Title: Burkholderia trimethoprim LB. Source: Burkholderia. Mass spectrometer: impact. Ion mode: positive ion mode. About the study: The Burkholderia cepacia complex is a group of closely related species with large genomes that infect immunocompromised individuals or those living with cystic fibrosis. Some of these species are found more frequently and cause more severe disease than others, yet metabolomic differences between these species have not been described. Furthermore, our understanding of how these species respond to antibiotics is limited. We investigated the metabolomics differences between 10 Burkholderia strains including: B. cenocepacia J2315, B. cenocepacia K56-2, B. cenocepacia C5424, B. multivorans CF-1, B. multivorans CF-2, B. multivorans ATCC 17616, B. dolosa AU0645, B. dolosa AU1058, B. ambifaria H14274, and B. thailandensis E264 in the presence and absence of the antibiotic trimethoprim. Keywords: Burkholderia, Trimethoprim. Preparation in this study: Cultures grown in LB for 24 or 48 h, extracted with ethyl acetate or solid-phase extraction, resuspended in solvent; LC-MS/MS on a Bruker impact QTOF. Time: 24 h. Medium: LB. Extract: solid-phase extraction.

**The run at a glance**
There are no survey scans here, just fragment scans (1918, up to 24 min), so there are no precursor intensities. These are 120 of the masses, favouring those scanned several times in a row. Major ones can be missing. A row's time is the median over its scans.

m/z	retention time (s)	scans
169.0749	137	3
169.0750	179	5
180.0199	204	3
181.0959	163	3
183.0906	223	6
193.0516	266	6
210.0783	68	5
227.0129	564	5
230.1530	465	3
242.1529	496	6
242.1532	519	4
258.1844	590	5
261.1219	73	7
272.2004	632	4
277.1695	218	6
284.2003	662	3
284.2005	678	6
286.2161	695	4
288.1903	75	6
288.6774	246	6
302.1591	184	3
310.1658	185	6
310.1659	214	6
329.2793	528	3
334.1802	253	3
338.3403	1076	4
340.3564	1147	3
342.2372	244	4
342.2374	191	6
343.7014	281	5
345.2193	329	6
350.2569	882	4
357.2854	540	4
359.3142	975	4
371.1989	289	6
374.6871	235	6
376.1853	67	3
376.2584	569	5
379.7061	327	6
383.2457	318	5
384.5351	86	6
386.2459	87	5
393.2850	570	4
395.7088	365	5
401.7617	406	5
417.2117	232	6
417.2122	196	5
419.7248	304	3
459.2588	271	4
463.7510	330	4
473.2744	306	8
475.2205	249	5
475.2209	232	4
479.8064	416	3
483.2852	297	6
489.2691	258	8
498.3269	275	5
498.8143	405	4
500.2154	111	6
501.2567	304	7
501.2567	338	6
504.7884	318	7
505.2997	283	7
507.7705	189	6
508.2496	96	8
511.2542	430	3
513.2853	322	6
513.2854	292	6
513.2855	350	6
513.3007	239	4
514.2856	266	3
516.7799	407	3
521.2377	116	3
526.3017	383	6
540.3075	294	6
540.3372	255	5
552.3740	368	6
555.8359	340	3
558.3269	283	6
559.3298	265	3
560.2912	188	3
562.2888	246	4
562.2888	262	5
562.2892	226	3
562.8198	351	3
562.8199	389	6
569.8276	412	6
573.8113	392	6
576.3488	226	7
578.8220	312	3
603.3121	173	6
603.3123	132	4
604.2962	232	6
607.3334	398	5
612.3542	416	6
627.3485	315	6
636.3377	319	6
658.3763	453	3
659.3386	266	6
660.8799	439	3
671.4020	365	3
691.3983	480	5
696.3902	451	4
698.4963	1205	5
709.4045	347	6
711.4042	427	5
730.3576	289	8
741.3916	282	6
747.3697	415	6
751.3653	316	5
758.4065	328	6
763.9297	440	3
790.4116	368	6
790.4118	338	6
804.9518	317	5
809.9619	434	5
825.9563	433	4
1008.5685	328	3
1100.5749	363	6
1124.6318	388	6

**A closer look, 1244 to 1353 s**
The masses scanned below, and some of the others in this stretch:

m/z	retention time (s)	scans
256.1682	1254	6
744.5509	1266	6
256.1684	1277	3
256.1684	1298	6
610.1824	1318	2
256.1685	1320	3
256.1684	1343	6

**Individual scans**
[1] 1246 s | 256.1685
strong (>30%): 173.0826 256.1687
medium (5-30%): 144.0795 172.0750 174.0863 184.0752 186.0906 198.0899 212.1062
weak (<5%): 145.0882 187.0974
Tentative composition C17H22NO+.
Peak assignments: 144.0795 = C10H10N+ (C7H12O lost); 172.0750 = C11H10NO+ (C6H12 lost); 184.0752 = C12H10NO+ (C5H12 lost); 186.0906 = C12H12NO+ (C5H10 lost); 198.0899 = C13H12NO+ (C4H10 lost); 212.1062 = C14H14NO+ (C3H8 lost); 256.1687 = precursor

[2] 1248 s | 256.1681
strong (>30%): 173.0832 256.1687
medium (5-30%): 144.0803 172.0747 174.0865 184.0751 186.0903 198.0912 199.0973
2-(2-Heptenyl)-3-methyl-4-quinolinol, C17H21NO, [M+H]+, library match (level 2). SMILES CCCCC=CCc1[nH]c2ccccc2c(=O)c1C A positional isomer or stereoisomer could give the same spectrum. Class: Organoheterocyclic compounds > Quinolines and derivatives.
Peak assignments: 144.0803 = C10H10N+ (C7H12O lost); 172.0747 = C11H10NO+ from *Cc1[nH]c2ccccc2c(=O)c1C; 184.0751 = C12H10NO+ (C5H12 lost); 186.0903 = C12H12NO+ (C5H10 lost); 198.0912 = C13H12NO+ from *C=CCc1[nH]c2ccccc2c(=O)c1C; 256.1687 = precursor

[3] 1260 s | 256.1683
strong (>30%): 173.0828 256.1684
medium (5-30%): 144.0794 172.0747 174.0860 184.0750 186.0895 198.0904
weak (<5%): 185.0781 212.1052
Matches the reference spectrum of 2-(2-Heptenyl)-3-methyl-4-quinolinol. Formula C17H21NO, ion [M+H]+, structure CCCCC=CCc1[nH]c2ccccc2c(=O)c1C. Belongs to Organoheterocyclic compounds / Quinolines and derivatives.
Peak assignments: 144.0794 = C10H10N+ (C7H12O lost); 172.0747 = C11H10NO+ from *Cc1[nH]c2ccccc2c(=O)c1C; 184.0750 = C12H10NO+ (C5H12 lost); 186.0895 = C12H12NO+ (C5H10 lost); 198.0904 = C13H12NO+ from *C=CCc1[nH]c2ccccc2c(=O)c1C; 212.1052 = C14H14NO+ (C3H8 lost); 256.1684 = precursor

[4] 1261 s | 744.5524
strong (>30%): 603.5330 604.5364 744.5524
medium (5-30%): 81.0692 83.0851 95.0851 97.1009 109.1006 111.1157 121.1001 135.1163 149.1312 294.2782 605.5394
[M+H]+ of PE 36:2, C41H78NO8P (rule-based lipid annotation). Sum composition; the individual chains are not resolved.
Peak assignments: 81.0692 = C6H9+; 83.0851 = C6H11+; 95.0851 = C7H11+; 97.1009 = C7H13+; 109.1006 = C8H13+; 111.1157 = C8H15+; 121.1001 = C9H13+; 135.1163 = C10H15+; 149.1312 = C11H17+; 294.2782 = C19H36NO+; 603.5330 = C39H71O4+ (C2H8NO4P lost); 744.5524 = precursor

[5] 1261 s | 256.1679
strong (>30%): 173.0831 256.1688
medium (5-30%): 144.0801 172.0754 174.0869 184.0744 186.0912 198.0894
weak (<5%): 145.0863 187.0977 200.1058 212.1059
2-(2-Heptenyl)-3-methyl-4-quinolinol, C17H21NO, [M+H]+, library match (level 2). SMILES CCCCC=CCc1[nH]c2ccccc2c(=O)c1C. (Organoheterocyclic compounds > Quinolines and derivatives).
Peak assignments: 144.0801 = C10H10N+ (C7H12O lost); 172.0754 = C11H10NO+ from *Cc1[nH]c2ccccc2c(=O)c1C; 186.0912 = C12H12NO+ (C5H10 lost); 198.0894 = C13H12NO+ from *C=CCc1[nH]c2ccccc2c(=O)c1C; 200.1058 = C13H14NO+ from *C=CCc1[nH]c2ccccc2c(=O)c1C; 212.1059 = C14H14NO+ (C3H8 lost); 256.1688 = precursor

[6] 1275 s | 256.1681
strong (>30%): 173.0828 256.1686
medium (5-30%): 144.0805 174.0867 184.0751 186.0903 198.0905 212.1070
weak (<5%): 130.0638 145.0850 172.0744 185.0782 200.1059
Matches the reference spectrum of 2-(2-Heptenyl)-3-methyl-4-quinolinol. Formula C17H21NO, ion [M+H]+, structure CCCCC=CCc1[nH]c2ccccc2c(=O)c1C. A positional isomer or stereoisomer could give the same spectrum. Compound class: Organoheterocyclic compounds / Quinolines and derivatives.
Peak assignments: 130.0638 = C9H8N+ (C8H14O lost); 144.0805 = C10H10N+ (C7H12O lost); 172.0744 = C11H10NO+ from *Cc1[nH]c2ccccc2c(=O)c1C; 184.0751 = C12H10NO+ (C5H12 lost); 186.0903 = C12H12NO+ (C5H10 lost); 198.0905 = C13H12NO+ from *C=CCc1[nH]c2ccccc2c(=O)c1C; 200.1059 = C13H14NO+ from *C=CCc1[nH]c2ccccc2c(=O)c1C; 212.1070 = C14H14NO+ (C3H8 lost); 256.1686 = precursor

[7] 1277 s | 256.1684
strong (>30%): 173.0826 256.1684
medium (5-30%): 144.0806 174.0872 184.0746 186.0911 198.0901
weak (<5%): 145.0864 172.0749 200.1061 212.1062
Neutral formula C17H21NO ([M+H]+); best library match 2-(2-Heptenyl)-3-methyl-4-quinolinol, SMILES [nH]1c(CC=CCCCC)c(C)c(=O)c2ccccc12. Stereochemistry is not determined. Class: Organoheterocyclic compounds / Quinolines and derivatives.
Peak assignments: 144.0806 = C10H10N+ (C7H12O lost); 172.0749 = C11H10NO+ from *Cc1[nH]c2ccccc2c(=O)c1C; 184.0746 = C12H10NO+ (C5H12 lost); 186.0911 = C12H12NO+ (C5H10 lost); 198.0901 = C13H12NO+ from *C=CCc1[nH]c2ccccc2c(=O)c1C; 200.1061 = C13H14NO+ from *C=CCc1[nH]c2ccccc2c(=O)c1C; 212.1062 = C14H14NO+ (C3H8 lost); 256.1684 = precursor

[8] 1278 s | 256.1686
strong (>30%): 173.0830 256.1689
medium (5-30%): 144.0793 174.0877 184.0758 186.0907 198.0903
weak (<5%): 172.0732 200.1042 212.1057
Composition C17H22NO+; not identified further. Class: Quinolines and derivatives.
Peak assignments: 144.0793 = C10H10N+ (C7H12O lost); 184.0758 = C12H10NO+ (C5H12 lost); 186.0907 = C12H12NO+ (C5H10 lost); 198.0903 = C13H12NO+ (C4H10 lost); 212.1057 = C14H14NO+ (C3H8 lost); 256.1689 = precursor

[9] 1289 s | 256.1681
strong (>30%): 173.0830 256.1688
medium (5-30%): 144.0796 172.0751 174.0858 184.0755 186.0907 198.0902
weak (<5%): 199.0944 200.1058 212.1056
2-(2-Heptenyl)-3-methyl-4-quinolinol, C17H21NO, [M+H]+, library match (level 2). SMILES CCCCC=CCc1[nH]c2ccccc2c(=O)c1C A positional isomer or stereoisomer could give the same spectrum. (Organoheterocyclic compounds / Quinolines and derivatives).
Peak assignments: 144.0796 = C10H10N+ (C7H12O lost); 172.0751 = C11H10NO+ from *Cc1[nH]c2ccccc2c(=O)c1C; 184.0755 = C12H10NO+ (C5H12 lost); 186.0907 = C12H12NO+ (C5H10 lost); 198.0902 = C13H12NO+ from *C=CCc1[nH]c2ccccc2c(=O)c1C; 200.1058 = C13H14NO+ from *C=CCc1[nH]c2ccccc2c(=O)c1C; 212.1056 = C14H14NO+ (C3H8 lost); 256.1688 = precursor

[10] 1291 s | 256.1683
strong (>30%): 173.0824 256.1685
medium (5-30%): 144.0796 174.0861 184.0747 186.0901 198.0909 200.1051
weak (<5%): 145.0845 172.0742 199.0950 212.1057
Composition C17H22NO+; not identified further. Class: Quinolines and derivatives.
Peak assignments: 144.0796 = C10H10N+ (C7H12O lost); 172.0742 = C11H10NO+ (C6H12 lost); 184.0747 = C12H10NO+ (C5H12 lost); 186.0901 = C12H12NO+ (C5H10 lost); 198.0909 = C13H12NO+ (C4H10 lost); 200.1051 = C13H14NO+ (C4H8 lost); 256.1685 = precursor

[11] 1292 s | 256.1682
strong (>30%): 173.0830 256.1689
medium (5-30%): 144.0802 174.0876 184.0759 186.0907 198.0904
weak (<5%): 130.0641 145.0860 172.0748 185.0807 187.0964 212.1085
Composition C17H22NO+; not identified further. Class: Quinolines and derivatives.
Peak assignments: 130.0641 = C9H8N+ (C8H14O lost); 144.0802 = C10H10N+ (C7H12O lost); 172.0748 = C11H10NO+ (C6H12 lost); 184.0759 = C12H10NO+ (C5H12 lost); 186.0907 = C12H12NO+ (C5H10 lost); 198.0904 = C13H12NO+ (C4H10 lost); 256.1689 = precursor

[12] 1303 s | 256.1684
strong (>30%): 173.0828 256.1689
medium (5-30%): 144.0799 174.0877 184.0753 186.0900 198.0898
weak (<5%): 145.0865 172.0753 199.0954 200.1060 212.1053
Composition C17H22NO+; not identified further. Class: Quinolines and derivatives.
Peak assignments: 144.0799 = C10H10N+ (C7H12O lost); 172.0753 = C11H10NO+ (C6H12 lost); 184.0753 = C12H10NO+ (C5H12 lost); 186.0900 = C12H12NO+ (C5H10 lost); 198.0898 = C13H12NO+ (C4H10 lost); 200.1060 = C13H14NO+ (C4H8 lost); 212.1053 = C14H14NO+ (C3H8 lost); 256.1689 = precursor

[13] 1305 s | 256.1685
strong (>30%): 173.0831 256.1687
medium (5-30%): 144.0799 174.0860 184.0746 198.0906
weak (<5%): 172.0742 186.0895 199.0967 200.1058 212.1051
Putatively 2-(2-Heptenyl)-3-methyl-4-quinolinol (C17H21NO, [M+H]+): [nH]1c(CC=CCCCC)c(C)c(=O)c2ccccc12 Isomers are not excluded. (Quinolines and derivatives).
Peak assignments: 144.0799 = C10H10N+ (C7H12O lost); 172.0742 = C11H10NO+ from *Cc1[nH]c2ccccc2c(=O)c1C; 184.0746 = C12H10NO+ (C5H12 lost); 186.0895 = C12H12NO+ (C5H10 lost); 198.0906 = C13H12NO+ from *C=CCc1[nH]c2ccccc2c(=O)c1C; 200.1058 = C13H14NO+ from *C=CCc1[nH]c2ccccc2c(=O)c1C; 212.1051 = C14H14NO+ (C3H8 lost); 256.1687 = precursor

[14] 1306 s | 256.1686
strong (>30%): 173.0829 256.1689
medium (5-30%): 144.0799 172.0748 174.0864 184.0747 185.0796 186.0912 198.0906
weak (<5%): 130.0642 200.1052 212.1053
C17H21NO, seen as [M+H]+. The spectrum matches 2-(2-Heptenyl)-3-methyl-4-quinolinol, CCCCC=CCc1[nH]c2ccccc2c(=O)c1C (MSI level 2). Class: Quinolines and derivatives.
Peak assignments: 130.0642 = C9H8N+ (C8H14O lost); 144.0799 = C10H10N+ (C7H12O lost); 172.0748 = C11H10NO+ from *Cc1[nH]c2ccccc2c(=O)c1C; 184.0747 = C12H10NO+ (C5H12 lost); 186.0912 = C12H12NO+ (C5H10 lost); 198.0906 = C13H12NO+ from *C=CCc1[nH]c2ccccc2c(=O)c1C; 200.1052 = C13H14NO+ from *C=CCc1[nH]c2ccccc2c(=O)c1C; 212.1053 = C14H14NO+ (C3H8 lost); 256.1689 = precursor

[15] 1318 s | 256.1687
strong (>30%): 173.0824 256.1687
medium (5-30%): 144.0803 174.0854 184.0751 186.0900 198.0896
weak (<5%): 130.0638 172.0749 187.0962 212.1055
[M+H]+, C17H21NO, CCCCC=CCc1[nH]c2ccccc2c(=O)c1C, 2-(2-Heptenyl)-3-methyl-4-quinolinol [level 2] Stereochemistry is not determined. Belongs to Quinolines and derivatives.
Peak assignments: 130.0638 = C9H8N+ (C8H14O lost); 144.0803 = C10H10N+ (C7H12O lost); 172.0749 = C11H10NO+ from *Cc1[nH]c2ccccc2c(=O)c1C; 184.0751 = C12H10NO+ (C5H12 lost); 186.0900 = C12H12NO+ (C5H10 lost); 198.0896 = C13H12NO+ from *C=CCc1[nH]c2ccccc2c(=O)c1C; 212.1055 = C14H14NO+ (C3H8 lost); 256.1687 = precursor

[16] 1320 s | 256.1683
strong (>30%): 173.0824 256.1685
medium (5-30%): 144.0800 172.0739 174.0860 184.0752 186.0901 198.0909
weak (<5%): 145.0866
[M+H]+, C17H21NO, CCCCC=CCc1[nH]c2ccccc2c(=O)c1C, 2-(2-Heptenyl)-3-methyl-4-quinolinol [level 2]. Class: Quinolines and derivatives.
Peak assignments: 144.0800 = C10H10N+ (C7H12O lost); 172.0739 = C11H10NO+ from *Cc1[nH]c2ccccc2c(=O)c1C; 184.0752 = C12H10NO+ (C5H12 lost); 186.0901 = C12H12NO+ (C5H10 lost); 198.0909 = C13H12NO+ from *C=CCc1[nH]c2ccccc2c(=O)c1C; 256.1685 = precursor

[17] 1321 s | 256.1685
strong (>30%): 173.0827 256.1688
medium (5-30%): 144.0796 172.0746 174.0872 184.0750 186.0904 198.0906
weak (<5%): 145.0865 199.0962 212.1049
Composition C17H22NO+; not identified further. Class: Quinolines and derivatives.
Peak assignments: 144.0796 = C10H10N+ (C7H12O lost); 172.0746 = C11H10NO+ (C6H12 lost); 184.0750 = C12H10NO+ (C5H12 lost); 186.0904 = C12H12NO+ (C5H10 lost); 198.0906 = C13H12NO+ (C4H10 lost); 212.1049 = C14H14NO+ (C3H8 lost); 256.1688 = precursor

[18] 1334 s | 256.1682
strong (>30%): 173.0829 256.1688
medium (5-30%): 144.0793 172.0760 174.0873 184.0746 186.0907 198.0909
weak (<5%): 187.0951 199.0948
Composition C17H22NO+; not identified further. Class: Quinolines and derivatives.
Peak assignments: 144.0793 = C10H10N+ (C7H12O lost); 172.0760 = C11H10NO+ (C6H12 lost); 184.0746 = C12H10NO+ (C5H12 lost); 186.0907 = C12H12NO+ (C5H10 lost); 198.0909 = C13H12NO+ (C4H10 lost); 256.1688 = precursor

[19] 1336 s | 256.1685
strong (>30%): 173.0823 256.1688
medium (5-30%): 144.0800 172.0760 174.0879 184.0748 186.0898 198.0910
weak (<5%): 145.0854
[M+H]+, C17H21NO, CCCCC=CCc1[nH]c2ccccc2c(=O)c1C, 2-(2-Heptenyl)-3-methyl-4-quinolinol [level 2]. Compound class: Organoheterocyclic compounds > Quinolines and derivatives.
Peak assignments: 144.0800 = C10H10N+ (C7H12O lost); 172.0760 = C11H10NO+ from *Cc1[nH]c2ccccc2c(=O)c1C; 184.0748 = C12H10NO+ (C5H12 lost); 186.0898 = C12H12NO+ (C5H10 lost); 198.0910 = C13H12NO+ from *C=CCc1[nH]c2ccccc2c(=O)c1C; 256.1688 = precursor

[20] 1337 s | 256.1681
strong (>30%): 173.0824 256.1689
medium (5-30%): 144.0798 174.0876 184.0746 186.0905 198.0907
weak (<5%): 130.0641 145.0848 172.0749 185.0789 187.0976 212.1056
[M+H]+, C17H21NO, CCCCC=CCc1[nH]c2ccccc2c(=O)c1C, 2-(2-Heptenyl)-3-methyl-4-quinolinol [level 2]. Compound class: Organoheterocyclic compounds > Quinolines and derivatives.
Peak assignments: 130.0641 = C9H8N+ (C8H14O lost); 144.0798 = C10H10N+ (C7H12O lost); 172.0749 = C11H10NO+ from *Cc1[nH]c2ccccc2c(=O)c1C; 186.0905 = C12H12NO+ (C5H10 lost); 198.0907 = C13H12NO+ from *C=CCc1[nH]c2ccccc2c(=O)c1C; 212.1056 = C14H14NO+ (C3H8 lost); 256.1689 = precursor

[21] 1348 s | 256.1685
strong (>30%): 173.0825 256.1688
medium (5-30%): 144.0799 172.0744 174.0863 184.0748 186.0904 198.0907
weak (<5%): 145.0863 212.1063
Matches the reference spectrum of 2-(2-Heptenyl)-3-methyl-4-quinolinol. Formula C17H21NO, ion [M+H]+, structure CCCCC=CCc1[nH]c2ccccc2c(=O)c1C. (Organoheterocyclic compounds / Quinolines and derivatives).
Peak assignments: 144.0799 = C10H10N+ (C7H12O lost); 172.0744 = C11H10NO+ from *Cc1[nH]c2ccccc2c(=O)c1C; 184.0748 = C12H10NO+ (C5H12 lost); 186.0904 = C12H12NO+ (C5H10 lost); 198.0907 = C13H12NO+ from *C=CCc1[nH]c2ccccc2c(=O)c1C; 212.1063 = C14H14NO+ (C3H8 lost); 256.1688 = precursor

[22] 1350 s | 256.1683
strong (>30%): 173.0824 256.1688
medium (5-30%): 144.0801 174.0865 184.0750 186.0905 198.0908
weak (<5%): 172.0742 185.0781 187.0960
Composition C17H22NO+; not identified further. Class: Quinolines and derivatives.
Peak assignments: 144.0801 = C10H10N+ (C7H12O lost); 172.0742 = C11H10NO+ (C6H12 lost); 184.0750 = C12H10NO+ (C5H12 lost); 186.0905 = C12H12NO+ (C5H10 lost); 198.0908 = C13H12NO+ (C4H10 lost); 256.1688 = precursor

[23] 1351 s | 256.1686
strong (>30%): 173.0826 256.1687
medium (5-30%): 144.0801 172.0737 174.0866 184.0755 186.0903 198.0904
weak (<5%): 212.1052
2-(2-Heptenyl)-3-methyl-4-quinolinol, C17H21NO, [M+H]+, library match (level 2). SMILES O=c1c(C)c(CC=CCCCC)[nH]c2ccccc12 Regioisomers cannot be ruled out by MS2. (Organoheterocyclic compounds > Quinolines and derivatives).
Peak assignments: 144.0801 = C10H10N+ (C7H12O lost); 172.0737 = C11H10NO+ from *Cc1[nH]c2ccccc2c(=O)c1C; 184.0755 = C12H10NO+ (C5H12 lost); 186.0903 = C12H12NO+ (C5H10 lost); 198.0904 = C13H12NO+ from *C=CCc1[nH]c2ccccc2c(=O)c1C; 212.1052 = C14H14NO+ (C3H8 lost); 256.1687 = precursor

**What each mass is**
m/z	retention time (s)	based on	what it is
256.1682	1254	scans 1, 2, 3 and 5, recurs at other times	putatively 2-(2-Heptenyl)-3-methyl-4-quinolinol, C17H21NO [M+H]+ (perhaps background, or a peak's tail)
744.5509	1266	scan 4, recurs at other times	PE 36:2, C41H78NO8P [M+H]+ (perhaps background, or a peak's tail)
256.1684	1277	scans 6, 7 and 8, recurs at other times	putatively 2-(2-Heptenyl)-3-methyl-4-quinolinol, C17H21NO [M+H]+ (perhaps background, or a peak's tail)
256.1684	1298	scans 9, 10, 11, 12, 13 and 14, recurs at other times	putatively 2-(2-Heptenyl)-3-methyl-4-quinolinol, C17H21NO [M+H]+ (perhaps background, or a peak's tail)
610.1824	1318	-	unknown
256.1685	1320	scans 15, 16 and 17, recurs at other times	putatively 2-(2-Heptenyl)-3-methyl-4-quinolinol, C17H21NO [M+H]+ (perhaps background, or a peak's tail)
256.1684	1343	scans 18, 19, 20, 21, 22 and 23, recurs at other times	putatively 2-(2-Heptenyl)-3-methyl-4-quinolinol, C17H21NO [M+H]+ (perhaps background, or a peak's tail)